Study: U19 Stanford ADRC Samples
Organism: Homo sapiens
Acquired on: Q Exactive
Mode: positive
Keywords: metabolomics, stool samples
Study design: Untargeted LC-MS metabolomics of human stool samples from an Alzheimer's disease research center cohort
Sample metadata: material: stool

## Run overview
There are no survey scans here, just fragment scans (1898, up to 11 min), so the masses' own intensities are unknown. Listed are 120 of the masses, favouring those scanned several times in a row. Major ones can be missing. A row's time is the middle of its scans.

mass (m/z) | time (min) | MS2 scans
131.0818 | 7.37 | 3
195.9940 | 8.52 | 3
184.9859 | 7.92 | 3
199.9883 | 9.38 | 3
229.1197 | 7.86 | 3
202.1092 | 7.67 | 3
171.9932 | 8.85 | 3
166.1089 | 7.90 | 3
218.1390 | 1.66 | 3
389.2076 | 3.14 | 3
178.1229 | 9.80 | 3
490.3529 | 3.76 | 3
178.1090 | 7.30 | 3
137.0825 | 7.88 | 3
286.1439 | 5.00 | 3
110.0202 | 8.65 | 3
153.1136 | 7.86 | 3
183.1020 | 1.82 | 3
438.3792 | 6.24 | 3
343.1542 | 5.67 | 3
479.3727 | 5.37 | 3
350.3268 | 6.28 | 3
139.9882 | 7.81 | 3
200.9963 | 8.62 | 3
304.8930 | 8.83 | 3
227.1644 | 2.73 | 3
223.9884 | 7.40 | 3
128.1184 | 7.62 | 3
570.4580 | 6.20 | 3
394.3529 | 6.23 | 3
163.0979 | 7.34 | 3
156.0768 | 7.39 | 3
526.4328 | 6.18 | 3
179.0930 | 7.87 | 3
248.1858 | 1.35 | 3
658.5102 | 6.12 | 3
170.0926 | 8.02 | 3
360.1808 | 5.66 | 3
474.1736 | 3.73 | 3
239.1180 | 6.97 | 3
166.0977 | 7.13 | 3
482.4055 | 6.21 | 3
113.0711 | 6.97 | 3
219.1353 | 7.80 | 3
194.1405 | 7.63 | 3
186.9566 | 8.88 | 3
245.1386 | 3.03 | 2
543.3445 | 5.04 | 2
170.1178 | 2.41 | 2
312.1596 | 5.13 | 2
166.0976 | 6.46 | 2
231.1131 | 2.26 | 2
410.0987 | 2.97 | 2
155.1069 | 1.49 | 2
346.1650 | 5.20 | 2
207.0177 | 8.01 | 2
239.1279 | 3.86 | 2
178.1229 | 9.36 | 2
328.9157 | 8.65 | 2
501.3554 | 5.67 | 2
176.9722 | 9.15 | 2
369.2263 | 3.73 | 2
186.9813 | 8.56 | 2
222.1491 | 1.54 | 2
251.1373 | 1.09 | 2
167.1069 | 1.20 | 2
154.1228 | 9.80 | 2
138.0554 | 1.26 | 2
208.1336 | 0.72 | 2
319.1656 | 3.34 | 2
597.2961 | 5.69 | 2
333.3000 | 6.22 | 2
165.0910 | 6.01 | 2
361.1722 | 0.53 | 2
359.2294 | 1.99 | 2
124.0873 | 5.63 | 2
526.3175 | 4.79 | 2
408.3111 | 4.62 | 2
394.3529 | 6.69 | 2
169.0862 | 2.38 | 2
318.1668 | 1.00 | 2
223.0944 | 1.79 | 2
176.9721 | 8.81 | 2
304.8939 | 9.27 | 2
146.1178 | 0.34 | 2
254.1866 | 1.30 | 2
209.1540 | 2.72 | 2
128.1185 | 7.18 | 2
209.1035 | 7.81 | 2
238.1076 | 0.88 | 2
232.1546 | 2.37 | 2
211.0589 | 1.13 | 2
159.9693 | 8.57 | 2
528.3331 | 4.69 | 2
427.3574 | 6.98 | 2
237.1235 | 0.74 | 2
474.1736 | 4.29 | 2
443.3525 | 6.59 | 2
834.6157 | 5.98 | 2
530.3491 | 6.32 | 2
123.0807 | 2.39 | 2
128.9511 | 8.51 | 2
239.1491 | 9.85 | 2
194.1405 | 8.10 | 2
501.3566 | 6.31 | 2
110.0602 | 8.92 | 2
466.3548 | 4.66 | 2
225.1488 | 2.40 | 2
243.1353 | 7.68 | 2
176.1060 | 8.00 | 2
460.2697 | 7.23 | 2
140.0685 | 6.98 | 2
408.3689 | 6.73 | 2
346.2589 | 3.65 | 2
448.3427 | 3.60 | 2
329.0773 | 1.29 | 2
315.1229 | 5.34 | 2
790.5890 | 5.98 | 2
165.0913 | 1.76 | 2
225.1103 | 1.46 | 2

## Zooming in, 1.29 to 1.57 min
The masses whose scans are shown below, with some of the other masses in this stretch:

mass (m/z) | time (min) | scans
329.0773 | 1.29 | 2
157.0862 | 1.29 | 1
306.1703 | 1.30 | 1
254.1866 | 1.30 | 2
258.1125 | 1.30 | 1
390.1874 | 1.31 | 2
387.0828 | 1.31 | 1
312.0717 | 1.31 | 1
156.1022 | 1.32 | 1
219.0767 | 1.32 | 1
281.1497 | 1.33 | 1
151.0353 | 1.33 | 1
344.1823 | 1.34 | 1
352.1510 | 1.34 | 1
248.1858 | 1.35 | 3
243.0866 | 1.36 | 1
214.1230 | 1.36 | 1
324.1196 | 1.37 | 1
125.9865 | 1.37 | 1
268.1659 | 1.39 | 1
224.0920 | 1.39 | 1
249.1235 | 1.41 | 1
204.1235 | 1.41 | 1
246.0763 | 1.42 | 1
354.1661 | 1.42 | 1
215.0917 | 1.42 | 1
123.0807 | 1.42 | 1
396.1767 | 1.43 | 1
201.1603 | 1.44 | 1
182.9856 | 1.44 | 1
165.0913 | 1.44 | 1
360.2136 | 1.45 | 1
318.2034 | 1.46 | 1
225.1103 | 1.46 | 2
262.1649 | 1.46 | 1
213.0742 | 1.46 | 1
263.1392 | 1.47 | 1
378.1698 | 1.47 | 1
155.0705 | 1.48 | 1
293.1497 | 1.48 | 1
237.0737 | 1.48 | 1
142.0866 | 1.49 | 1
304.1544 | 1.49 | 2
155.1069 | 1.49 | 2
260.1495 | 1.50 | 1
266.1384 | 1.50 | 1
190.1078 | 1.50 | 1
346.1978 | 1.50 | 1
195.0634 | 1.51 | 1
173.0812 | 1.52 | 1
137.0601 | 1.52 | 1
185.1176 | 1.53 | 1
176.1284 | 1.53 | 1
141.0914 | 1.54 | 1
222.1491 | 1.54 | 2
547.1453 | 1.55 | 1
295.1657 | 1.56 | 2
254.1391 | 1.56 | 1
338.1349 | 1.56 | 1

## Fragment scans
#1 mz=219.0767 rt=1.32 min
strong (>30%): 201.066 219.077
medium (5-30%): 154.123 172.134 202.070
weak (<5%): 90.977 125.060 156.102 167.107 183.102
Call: Ion C11H11N2O3+, likely [M+H]+ of C11H10N2O3; structure open.
Assigned peaks:
- m/z 201.066 C11H9N2O2+ loss of H2O
- m/z 219.077 precursor

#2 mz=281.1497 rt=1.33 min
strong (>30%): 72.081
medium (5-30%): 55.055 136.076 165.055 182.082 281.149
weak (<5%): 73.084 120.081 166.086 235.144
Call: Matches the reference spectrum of Val-Tyr. Formula C14H20N2O4, ion [M+H]+, structure CC(C)C(N)C(=O)NC(Cc1ccc(O)cc1)C(=O)O. Stereochemistry is not determined. Class: Carboxylic acids and derivatives.
Assigned peaks:
- m/z 55.055 C4H7+
- m/z 72.081 C4H10N+ valine immonium
- m/z 136.076 C8H10NO+ tyrosine immonium
- m/z 165.055 C9H9O3+ (*C(Cc1ccc(O)cc1)C(=O)O)
- m/z 182.082 C9H12NO3+ (*NC(Cc1ccc(O)cc1)C(=O)O)
- m/z 235.144 C13H19N2O2+ loss of CH2O2
- m/z 281.149 precursor

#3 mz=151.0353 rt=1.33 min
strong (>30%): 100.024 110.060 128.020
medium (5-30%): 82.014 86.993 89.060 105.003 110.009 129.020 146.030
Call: Probably not a sample metabolite as such: magnesium adduct ion, MgC5H7N2O2+. A better scan would help confirm this.

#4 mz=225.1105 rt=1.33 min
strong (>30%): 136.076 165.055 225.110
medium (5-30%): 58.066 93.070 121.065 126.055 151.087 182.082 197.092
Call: Ion C10H18NaO4+, likely [M+Na]+ of C10H18O4; structure open.

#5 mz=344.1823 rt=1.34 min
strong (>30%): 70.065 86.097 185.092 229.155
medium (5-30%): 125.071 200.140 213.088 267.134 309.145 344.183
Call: Tentatively Asp-Pro-Ile, CCC(C)C(NC(=O)C1CCCN1C(=O)C(N)CC(=O)O)C(=O)O or a related isomer (C15H25N3O6, [M+H]+).
Assigned peaks:
- m/z 70.065 C4H8N+
- m/z 86.097 C5H12N+
- m/z 125.071 C6H9N2O+
- m/z 185.092 C8H13N2O3+
- m/z 200.140 C9H18N3O2+
- m/z 213.088 C9H13N2O4+
- m/z 229.155 C11H21N2O3+
- m/z 267.134 C13H19N2O4+ loss of C2H7NO2
- m/z 309.145 C15H21N2O5+ loss of H2O + NH3
- m/z 344.183 precursor
Structure candidates for C15H25N3O6 [M+H]+, most likely first:
- Asp-Pro-Ile, CCC(C)C(NC(=O)C1CCCN1C(=O)C(N)CC(=O)O)C(=O)O (24%)
- Asp-Pro-Leu, CC(C)CC(NC(=O)C1CCCN1C(=O)C(N)CC(=O)O)C(=O)O (16%)
- not listed (60%)

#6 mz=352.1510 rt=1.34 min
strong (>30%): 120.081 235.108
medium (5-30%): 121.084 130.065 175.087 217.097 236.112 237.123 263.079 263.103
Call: Tentatively Asp-Phe-Ala, CC(NC(=O)C(Cc1ccccc1)NC(=O)C(N)CC(=O)O)C(=O)O or a related isomer (C16H21N3O6, [M+H]+). Class: Polypeptides.
Assigned peaks:
- m/z 120.081 C8H10N+
- m/z 130.065 C9H8N+
- m/z 175.087 C10H11N2O+
- m/z 217.097 C12H13N2O2+
- m/z 235.108 C12H15N2O3+
- m/z 237.123 C12H17N2O3+
- m/z 263.079 C13H13NO5+•
- m/z 263.103 C13H15N2O4+ loss of C3H7NO2

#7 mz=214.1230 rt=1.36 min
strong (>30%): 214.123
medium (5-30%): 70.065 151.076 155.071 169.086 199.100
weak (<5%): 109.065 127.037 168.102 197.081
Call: Fragments with one fitting formula: 109.065 C7H9O+, 70.065 C4H8N+.

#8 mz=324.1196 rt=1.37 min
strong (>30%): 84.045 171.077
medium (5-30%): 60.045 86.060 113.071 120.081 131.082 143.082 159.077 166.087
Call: Ion C14H18N3O6+, likely [M+H]+ of C14H17N3O6; structure open. Class: Carboxylic acids and derivatives.
Assigned peaks:
- m/z 60.045 C2H6NO+
- m/z 84.045 C4H6NO+
- m/z 86.060 C4H8NO+
- m/z 113.071 C5H9N2O+
- m/z 120.081 C8H10N+
- m/z 131.082 C5H11N2O2+
- m/z 143.082 C6H11N2O2+
- m/z 159.077 C6H11N2O3+
- m/z 166.087 C9H12NO2+
- m/z 171.077 C7H11N2O3+
Structure candidates for C14H17N3O6 [M+H]+, most likely first:
- COc1ccc([N+](=O)[O-])c2c1CCN2C(=O)CCC(N)C(=O)O (17%)
- not listed (83%)

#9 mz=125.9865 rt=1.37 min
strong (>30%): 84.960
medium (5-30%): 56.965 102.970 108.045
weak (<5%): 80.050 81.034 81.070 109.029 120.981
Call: Probably not a sample metabolite as such: calcium adduct ion, CaC3H4NO2+.

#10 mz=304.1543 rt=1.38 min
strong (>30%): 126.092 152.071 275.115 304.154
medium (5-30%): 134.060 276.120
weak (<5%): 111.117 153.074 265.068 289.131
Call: Ion C17H22NO4+, likely [M+H]+ of C17H21NO4; structure open.
Assigned peaks:
- m/z 126.092 C7H12NO+
- m/z 134.060 C8H8NO+
- m/z 152.071 C8H10NO2+
- m/z 275.115 C15H17NO4+•
- m/z 304.154 precursor
Structure candidates for C17H21NO4 [M+H]+, most likely first:
- fenoterol, CC(Cc1ccc(O)cc1)NCC(O)c1cc(O)cc(O)c1 (25%)
- CCOC(=O)C1=C(C)NC(C)=CC1c1ccc(O)c(OC)c1 (3%)
- not listed (72%)

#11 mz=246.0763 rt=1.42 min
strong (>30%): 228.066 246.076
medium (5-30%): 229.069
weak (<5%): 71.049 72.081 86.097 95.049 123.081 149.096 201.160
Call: Ion formula probably C13H12NO4+.
Assigned peaks:
- m/z 228.066 C13H10NO3+ loss of H2O
- m/z 246.076 precursor

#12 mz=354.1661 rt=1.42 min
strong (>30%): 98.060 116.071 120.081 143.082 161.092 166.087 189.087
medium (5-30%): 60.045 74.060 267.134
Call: Likely Ser-Thr-Phe, CC(O)C(NC(=O)C(N)CO)C(=O)NC(Cc1ccccc1)C(=O)O or a close isomer (C16H23N3O6, [M+H]+). Class: Polypeptides.
Assigned peaks:
- m/z 60.045 C2H6NO+
- m/z 74.060 C3H8NO+
- m/z 98.060 C5H8NO+
- m/z 116.071 C5H10NO2+
- m/z 120.081 C8H10N+
- m/z 143.082 C6H11N2O2+
- m/z 161.092 C6H13N2O3+
- m/z 166.087 C9H12NO2+
- m/z 189.087 C7H13N2O4+
- m/z 267.134 C13H19N2O4+ loss of C3H5NO2

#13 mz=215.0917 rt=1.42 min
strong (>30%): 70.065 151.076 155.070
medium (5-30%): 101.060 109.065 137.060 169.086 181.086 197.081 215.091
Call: Neutral losses: H2O to 197.081, CH2O2 to 169.086, C2H4O2 to 155.070, CH2O2 + H2O to 151.076. Fragments with one fitting formula: 155.070 C8H11O3+, 151.076 C9H11O2+, 137.060 C8H9O2+, 109.065 C7H9O+, 101.060 C5H9O2+, 70.065 C4H8N+.

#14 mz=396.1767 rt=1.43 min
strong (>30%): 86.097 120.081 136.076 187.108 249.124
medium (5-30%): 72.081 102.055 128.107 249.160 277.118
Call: Ion C18H26N3O7+, likely [M+H]+ of C18H25N3O7; structure open. Class: Polypeptides.
Assigned peaks:
- m/z 72.081 C4H10N+
- m/z 86.097 C5H12N+
- m/z 102.055 C4H8NO2+
- m/z 120.081 C8H10N+
- m/z 128.107 C7H14NO+
- m/z 136.076 C8H10NO+
- m/z 187.108 C8H15N2O3+
- m/z 249.124 C13H17N2O3+
- m/z 249.160 C14H21N2O2+
- m/z 277.118 C14H17N2O4+
Structure candidates for C18H25N3O7 [M+H]+, most likely first:
- Val-Asp-Tyr, CC(C)C(N)C(=O)NC(CC(=O)O)C(=O)NC(Cc1ccc(O)cc1)C(=O)O (49%)
- not listed (51%)

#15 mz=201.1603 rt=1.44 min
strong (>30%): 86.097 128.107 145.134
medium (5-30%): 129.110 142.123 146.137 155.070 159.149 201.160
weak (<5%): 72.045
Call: C10H20N2O2, [M+H]+, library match (level 2). SMILES C(=O)(CC)NCCCCCNC(C)=O.
Assigned peaks:
- m/z 72.045 C3H6NO+
- m/z 86.097 C5H12N+
- m/z 128.107 C7H14NO+ loss of C3H7NO
- m/z 142.123 C8H16NO+ (*CCCCCNC(=O)CC)
- m/z 145.134 C7H17N2O+ (*NCCCCCNC(C)=O)
- m/z 159.149 C8H19N2O+ loss of C2H2O
- m/z 201.160 precursor

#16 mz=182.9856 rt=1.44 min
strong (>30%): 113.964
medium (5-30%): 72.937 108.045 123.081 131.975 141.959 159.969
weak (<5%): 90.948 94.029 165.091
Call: Likely inorganic or metal-containing ion.

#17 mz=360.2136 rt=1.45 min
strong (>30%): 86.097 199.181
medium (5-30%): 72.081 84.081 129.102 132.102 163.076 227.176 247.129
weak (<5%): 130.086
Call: Ion C16H30N3O6+, likely [M+H]+ of C16H29N3O6; structure open.
Assigned peaks:
- m/z 72.081 C4H10N+
- m/z 84.081 C5H10N+
- m/z 86.097 C5H12N+
- m/z 129.102 C6H13N2O+
- m/z 130.086 C6H12NO2+
- m/z 132.102 C6H14NO2+
- m/z 163.076 C10H11O2+
- m/z 199.181 C11H23N2O+
- m/z 227.176 C12H23N2O2+
- m/z 247.129 C10H19N2O5+
Structure candidates for C16H29N3O6 [M+H]+, most likely first:
- Ile-Ile-Asp, CCC(C)C(N)C(=O)NC(C(=O)NC(CC(=O)O)C(=O)O)C(C)CC (11%)
- Ile-Leu-Asp, CCC(C)C(N)C(=O)NC(CC(C)C)C(=O)NC(CC(=O)O)C(=O)O (9%)
- Leu-Ile-Asp, CCC(C)C(NC(=O)C(N)CC(C)C)C(=O)NC(CC(=O)O)C(=O)O (8%)
- Leu-Leu-Asp, CC(C)CC(N)C(=O)NC(CC(C)C)C(=O)NC(CC(=O)O)C(=O)O (6%)
- not listed (66%)

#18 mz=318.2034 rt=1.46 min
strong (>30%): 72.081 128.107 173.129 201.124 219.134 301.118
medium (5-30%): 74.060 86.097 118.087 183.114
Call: Ion C14H28N3O5+, likely [M+H]+ of C14H27N3O5; structure open.
Assigned peaks:
- m/z 72.081 C4H10N+
- m/z 74.060 C3H8NO+
- m/z 86.097 C5H12N+
- m/z 118.087 C5H12NO2+
- m/z 128.107 C7H14NO+
- m/z 173.129 C8H17N2O2+
- m/z 183.114 C9H15N2O2+
- m/z 201.124 C9H17N2O3+
- m/z 219.134 C9H19N2O4+ loss of C5H9NO
Structure candidates for C14H27N3O5 [M+H]+, most likely first:
- Val-Thr-Val, CC(C)C(N)C(=O)NC(C(=O)NC(C(=O)O)C(C)C)C(C)O (49%)
- not listed (51%)

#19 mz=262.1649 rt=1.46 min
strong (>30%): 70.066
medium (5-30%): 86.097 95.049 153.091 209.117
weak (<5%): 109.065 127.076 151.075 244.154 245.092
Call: The ion is C12H24NO5+. Class: Carboxylic acids and derivatives.
Assigned peaks:
- m/z 70.066 C4H8N+
- m/z 86.097 C5H12N+
- m/z 95.049 C6H7O+
- m/z 151.075 C9H11O2+
- m/z 153.091 C9H13O2+
- m/z 209.117 C12H17O3+ loss of 2 H2O + NH3
- m/z 244.154 C12H22NO4+ loss of H2O

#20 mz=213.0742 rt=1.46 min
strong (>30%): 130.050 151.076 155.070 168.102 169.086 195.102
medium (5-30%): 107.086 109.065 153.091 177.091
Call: Ion formula probably C8H14NaO5+. The call may need more than this one scan. Much of the strong signal is not assigned to this ion.

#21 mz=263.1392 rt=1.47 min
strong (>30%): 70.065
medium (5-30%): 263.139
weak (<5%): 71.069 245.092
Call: The ion is C14H19N2O3+. Class: Carboxylic acids and derivatives.
Assigned peaks:
- m/z 70.065 C4H8N+
- m/z 263.139 precursor

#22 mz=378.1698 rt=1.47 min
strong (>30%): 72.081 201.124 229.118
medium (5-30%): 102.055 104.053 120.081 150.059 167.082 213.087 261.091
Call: Ion C15H28N3O6S+, likely [M+H]+ of C15H27N3O6S; structure open. Class: Polypeptides.
Assigned peaks:
- m/z 72.081 C4H10N+
- m/z 102.055 C4H8NO2+
- m/z 104.053 C4H10NS+
- m/z 120.081 C8H10N+
- m/z 150.059 C5H12NO2S+
- m/z 167.082 C8H11N2O2+
- m/z 201.124 C9H17N2O3+
- m/z 213.087 C9H13N2O4+
- m/z 229.118 C10H17N2O4+
- m/z 261.091 C10H17N2O4S+
Structure candidates for C15H27N3O6S [M+H]+, most likely first:
- Val-Glu-Met, CSCCC(NC(=O)C(CCC(=O)O)NC(=O)C(N)C(C)C)C(=O)O (50%)
- not listed (50%)

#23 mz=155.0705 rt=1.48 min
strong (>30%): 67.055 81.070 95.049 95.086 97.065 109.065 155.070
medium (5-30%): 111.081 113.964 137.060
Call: The ion is C8H11O3+.
Assigned peaks:
- m/z 67.055 C5H7+ loss of C3H4O3
- m/z 81.070 C6H9+ loss of C2H2O3
- m/z 95.049 C6H7O+ loss of C2H4O2
- m/z 97.065 C6H9O+ loss of C2H2O2
- m/z 109.065 C7H9O+ loss of CH2O2
- m/z 111.081 C7H11O+ loss of CO2
- m/z 137.060 C8H9O2+ loss of H2O
- m/z 155.070 precursor

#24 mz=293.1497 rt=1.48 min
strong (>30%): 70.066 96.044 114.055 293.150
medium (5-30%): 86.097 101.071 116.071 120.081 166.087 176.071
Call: Ion formula probably C15H21N2O4+.
Assigned peaks:
- m/z 70.066 C4H8N+
- m/z 86.097 C5H12N+
- m/z 96.044 C5H6NO+
- m/z 101.071 C4H9N2O+
- m/z 114.055 C5H8NO2+
- m/z 116.071 C5H10NO2+
- m/z 120.081 C8H10N+
- m/z 166.087 C9H12NO2+
- m/z 176.071 C10H10NO2+
- m/z 293.150 precursor

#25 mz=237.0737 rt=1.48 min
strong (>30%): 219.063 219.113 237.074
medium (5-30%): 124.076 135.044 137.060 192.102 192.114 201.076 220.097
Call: Neutral losses: H2O to 219.063. Fragments with one fitting formula: 137.060 C8H9O2+.

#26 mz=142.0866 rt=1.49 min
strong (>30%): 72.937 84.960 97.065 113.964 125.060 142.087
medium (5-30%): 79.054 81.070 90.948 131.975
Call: Ion formula probably C7H12NO2+. Much of the strong signal is not assigned to this ion.

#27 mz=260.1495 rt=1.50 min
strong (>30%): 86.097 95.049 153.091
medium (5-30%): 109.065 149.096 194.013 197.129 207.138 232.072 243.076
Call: Ion formula probably C12H22NO5+.
Assigned peaks:
- m/z 86.097 C5H12N+
- m/z 95.049 C6H7O+
- m/z 109.065 C7H9O+
- m/z 149.096 C10H13O+
- m/z 153.091 C9H13O2+
Structure candidates, most likely first:
- Dendrodolide C, CC1CC(O)CC(=O)CC=CC(O)CC(=O)O1 as [M+NH4]+ (10%)
- COC(=O)CC1CCC2NCC(O)COCC2O1 as [M+H]+ (6%)
- not listed (84%)

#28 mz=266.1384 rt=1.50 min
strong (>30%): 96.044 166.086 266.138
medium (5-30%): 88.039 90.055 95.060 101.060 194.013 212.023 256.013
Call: Ion formula probably C14H20NO4+. A better scan would help confirm this.
Assigned peaks:
- m/z 88.039 C3H6NO2+
- m/z 90.055 C3H8NO2+
- m/z 96.044 C5H6NO+
- m/z 101.060 C5H9O2+
- m/z 166.086 C9H12NO2+
- m/z 266.138 precursor

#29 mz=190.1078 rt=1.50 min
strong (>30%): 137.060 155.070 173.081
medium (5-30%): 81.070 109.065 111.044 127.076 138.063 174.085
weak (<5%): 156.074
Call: The ion is C8H16NO4+.
Assigned peaks:
- m/z 81.070 C6H9+
- m/z 109.065 C7H9O+
- m/z 111.044 C6H7O2+
- m/z 127.076 C7H11O2+ loss of CH5NO2
- m/z 137.060 C8H9O2+ loss of 2 H2O + NH3
- m/z 155.070 C8H11O3+ loss of H2O + NH3
- m/z 173.081 C8H13O4+ loss of NH3

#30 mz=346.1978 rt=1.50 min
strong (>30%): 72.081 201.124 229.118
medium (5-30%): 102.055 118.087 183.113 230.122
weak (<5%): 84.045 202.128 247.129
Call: Ion C15H28N3O6+, likely [M+H]+ of C15H27N3O6; structure open.
Assigned peaks:
- m/z 72.081 C4H10N+
- m/z 84.045 C4H6NO+
- m/z 102.055 C4H8NO2+
- m/z 118.087 C5H12NO2+
- m/z 183.113 C9H15N2O2+
- m/z 201.124 C9H17N2O3+
- m/z 229.118 C10H17N2O4+
- m/z 247.129 C10H19N2O5+ loss of C5H9NO
Structure candidates for C15H27N3O6 [M+H]+, most likely first:
- Val-Glu-Val, CC(C)C(N)C(=O)NC(CCC(=O)O)C(=O)NC(C(=O)O)C(C)C (28%)
- Glu-Val-Val, CC(C)C(NC(=O)C(NC(=O)C(N)CCC(=O)O)C(C)C)C(=O)O (10%)
- not listed (62%)

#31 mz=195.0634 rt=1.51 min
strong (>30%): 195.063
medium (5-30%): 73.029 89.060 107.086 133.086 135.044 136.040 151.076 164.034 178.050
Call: The ion is C8H12NaO4+. This ion alone may not settle the call.

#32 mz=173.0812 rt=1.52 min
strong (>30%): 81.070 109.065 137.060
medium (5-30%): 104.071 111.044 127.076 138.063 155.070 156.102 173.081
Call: The ion is C8H13O4+.
Assigned peaks:
- m/z 81.070 C6H9+ loss of C2H4O4
- m/z 109.065 C7H9O+ loss of CH2O2 + H2O
- m/z 111.044 C6H7O2+ loss of C2H6O2
- m/z 127.076 C7H11O2+ loss of CH2O2
- m/z 137.060 C8H9O2+ loss of 2 H2O
- m/z 155.070 C8H11O3+ loss of H2O
- m/z 173.081 precursor

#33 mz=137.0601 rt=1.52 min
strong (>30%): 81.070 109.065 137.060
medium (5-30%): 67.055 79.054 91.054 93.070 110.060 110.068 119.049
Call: The ion is C8H9O2+.
Assigned peaks:
- m/z 67.055 C5H7+ loss of C3H2O2
- m/z 79.054 C6H7+ loss of C2H2O2
- m/z 81.070 C6H9+ loss of C2O2
- m/z 91.054 C7H7+ loss of CH2O2
- m/z 93.070 C7H9+ loss of CO2
- m/z 109.065 C7H9O+ loss of CO
- m/z 119.049 C8H7O+ loss of H2O
- m/z 137.060 precursor

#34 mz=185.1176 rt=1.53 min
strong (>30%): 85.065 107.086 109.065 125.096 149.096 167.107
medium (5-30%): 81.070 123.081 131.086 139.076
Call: The ion is C10H17O3+.
Assigned peaks:
- m/z 81.070 C6H9+
- m/z 85.065 C5H9O+
- m/z 107.086 C8H11+ loss of C2H6O3
- m/z 109.065 C7H9O+ loss of C3H8O2
- m/z 123.081 C8H11O+ loss of C2H6O2
- m/z 125.096 C8H13O+ loss of C2H4O2
- m/z 131.086 C10H11+ loss of 3 H2O
- m/z 139.076 C8H11O2+ loss of C2H6O
- m/z 149.096 C10H13O+ loss of 2 H2O
- m/z 167.107 C10H15O2+ loss of H2O

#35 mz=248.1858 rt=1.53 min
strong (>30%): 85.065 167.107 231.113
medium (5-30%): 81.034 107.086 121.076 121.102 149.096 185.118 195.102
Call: Ion C12H26NO4+, likely [M+NH4]+ of C12H22O4; structure open. A better scan would help confirm this.
Assigned peaks:
- m/z 81.034 C5H5O+
- m/z 85.065 C5H9O+
- m/z 107.086 C8H11+
- m/z 121.102 C9H13+
- m/z 149.096 C10H13O+
- m/z 167.107 C10H15O2+
- m/z 185.118 C10H17O3+

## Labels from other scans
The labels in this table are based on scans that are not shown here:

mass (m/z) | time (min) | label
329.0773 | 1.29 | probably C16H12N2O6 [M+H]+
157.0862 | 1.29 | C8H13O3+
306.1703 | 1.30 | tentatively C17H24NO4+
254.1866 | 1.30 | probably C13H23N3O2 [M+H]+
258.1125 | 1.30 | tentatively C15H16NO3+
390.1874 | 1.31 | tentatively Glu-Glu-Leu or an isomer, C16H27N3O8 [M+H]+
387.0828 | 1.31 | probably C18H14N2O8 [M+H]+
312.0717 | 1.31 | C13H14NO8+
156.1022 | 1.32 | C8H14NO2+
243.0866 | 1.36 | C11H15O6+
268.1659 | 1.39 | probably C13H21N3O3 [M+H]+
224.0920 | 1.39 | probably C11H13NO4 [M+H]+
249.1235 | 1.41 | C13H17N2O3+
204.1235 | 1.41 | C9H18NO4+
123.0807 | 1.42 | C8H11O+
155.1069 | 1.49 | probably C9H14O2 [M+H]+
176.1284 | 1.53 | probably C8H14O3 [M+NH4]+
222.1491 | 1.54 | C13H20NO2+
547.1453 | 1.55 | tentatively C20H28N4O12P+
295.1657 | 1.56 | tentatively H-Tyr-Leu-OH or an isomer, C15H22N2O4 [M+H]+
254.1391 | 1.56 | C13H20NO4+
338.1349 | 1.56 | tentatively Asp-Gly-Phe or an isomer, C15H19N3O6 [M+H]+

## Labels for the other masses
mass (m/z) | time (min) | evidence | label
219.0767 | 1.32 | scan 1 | probably C11H10N2O3 [M+H]+
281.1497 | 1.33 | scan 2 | putatively Val-Tyr, C14H20N2O4 [M+H]+
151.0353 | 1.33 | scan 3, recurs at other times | probably a magnesium adduct ion (perhaps background, or a peak's tail)
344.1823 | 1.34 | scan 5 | tentatively Asp-Pro-Ile or an isomer, C15H25N3O6 [M+H]+
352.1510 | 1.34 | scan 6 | tentatively Asp-Phe-Ala or an isomer, C16H21N3O6 [M+H]+
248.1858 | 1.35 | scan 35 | probably C12H22O4 [M+NH4]+
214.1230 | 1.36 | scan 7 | unknown
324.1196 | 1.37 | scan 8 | probably C14H17N3O6 [M+H]+
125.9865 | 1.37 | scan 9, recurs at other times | probably a calcium adduct ion (perhaps background, or a peak's tail)
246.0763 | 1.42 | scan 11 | tentatively C13H12NO4+
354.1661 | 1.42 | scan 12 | likely Ser-Thr-Phe or an isomer, C16H23N3O6 [M+H]+
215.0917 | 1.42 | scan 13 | unknown
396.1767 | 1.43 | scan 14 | probably C18H25N3O7 [M+H]+
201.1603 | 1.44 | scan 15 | putatively CCC(=O)NCCCCCNC(C)=O, C10H20N2O2 [M+H]+
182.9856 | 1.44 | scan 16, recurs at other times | probably an inorganic or metal-containing ion (perhaps background, or a peak's tail)
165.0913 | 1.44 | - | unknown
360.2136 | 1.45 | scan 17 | probably C16H29N3O6 [M+H]+
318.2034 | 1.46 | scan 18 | probably C14H27N3O5 [M+H]+
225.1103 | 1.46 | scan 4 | probably C10H18O4 [M+Na]+
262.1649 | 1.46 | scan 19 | C12H24NO5+
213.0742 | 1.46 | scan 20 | tentatively C8H14NaO5+ (the spectrum may be mixed)
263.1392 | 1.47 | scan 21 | C14H19N2O3+
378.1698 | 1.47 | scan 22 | probably C15H27N3O6S [M+H]+
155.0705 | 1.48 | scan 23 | C8H11O3+
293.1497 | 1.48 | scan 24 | tentatively C15H21N2O4+
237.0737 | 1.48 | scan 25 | unknown
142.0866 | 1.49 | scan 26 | tentatively C7H12NO2+ (the spectrum may be mixed)
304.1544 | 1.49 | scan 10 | probably C17H21NO4 [M+H]+
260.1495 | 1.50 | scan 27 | tentatively C12H22NO5+
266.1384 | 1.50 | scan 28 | tentatively C14H20NO4+
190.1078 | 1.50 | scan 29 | C8H16NO4+
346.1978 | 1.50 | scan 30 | probably C15H27N3O6 [M+H]+
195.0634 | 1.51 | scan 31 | probably C8H12NaO4+
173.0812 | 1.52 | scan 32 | C8H13O4+
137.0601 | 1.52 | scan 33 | C8H9O2+
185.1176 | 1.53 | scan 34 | C10H17O3+
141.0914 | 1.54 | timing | probably [M+H-H2O]+ of the molecule that gives 176.1284 (C8H14O3)

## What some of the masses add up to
- At 1.53 min, 2 masses probably come from one molecule, C8H14O3: 176.1284 [M+NH4]+ and 141.0914 [M+H-H2O]+.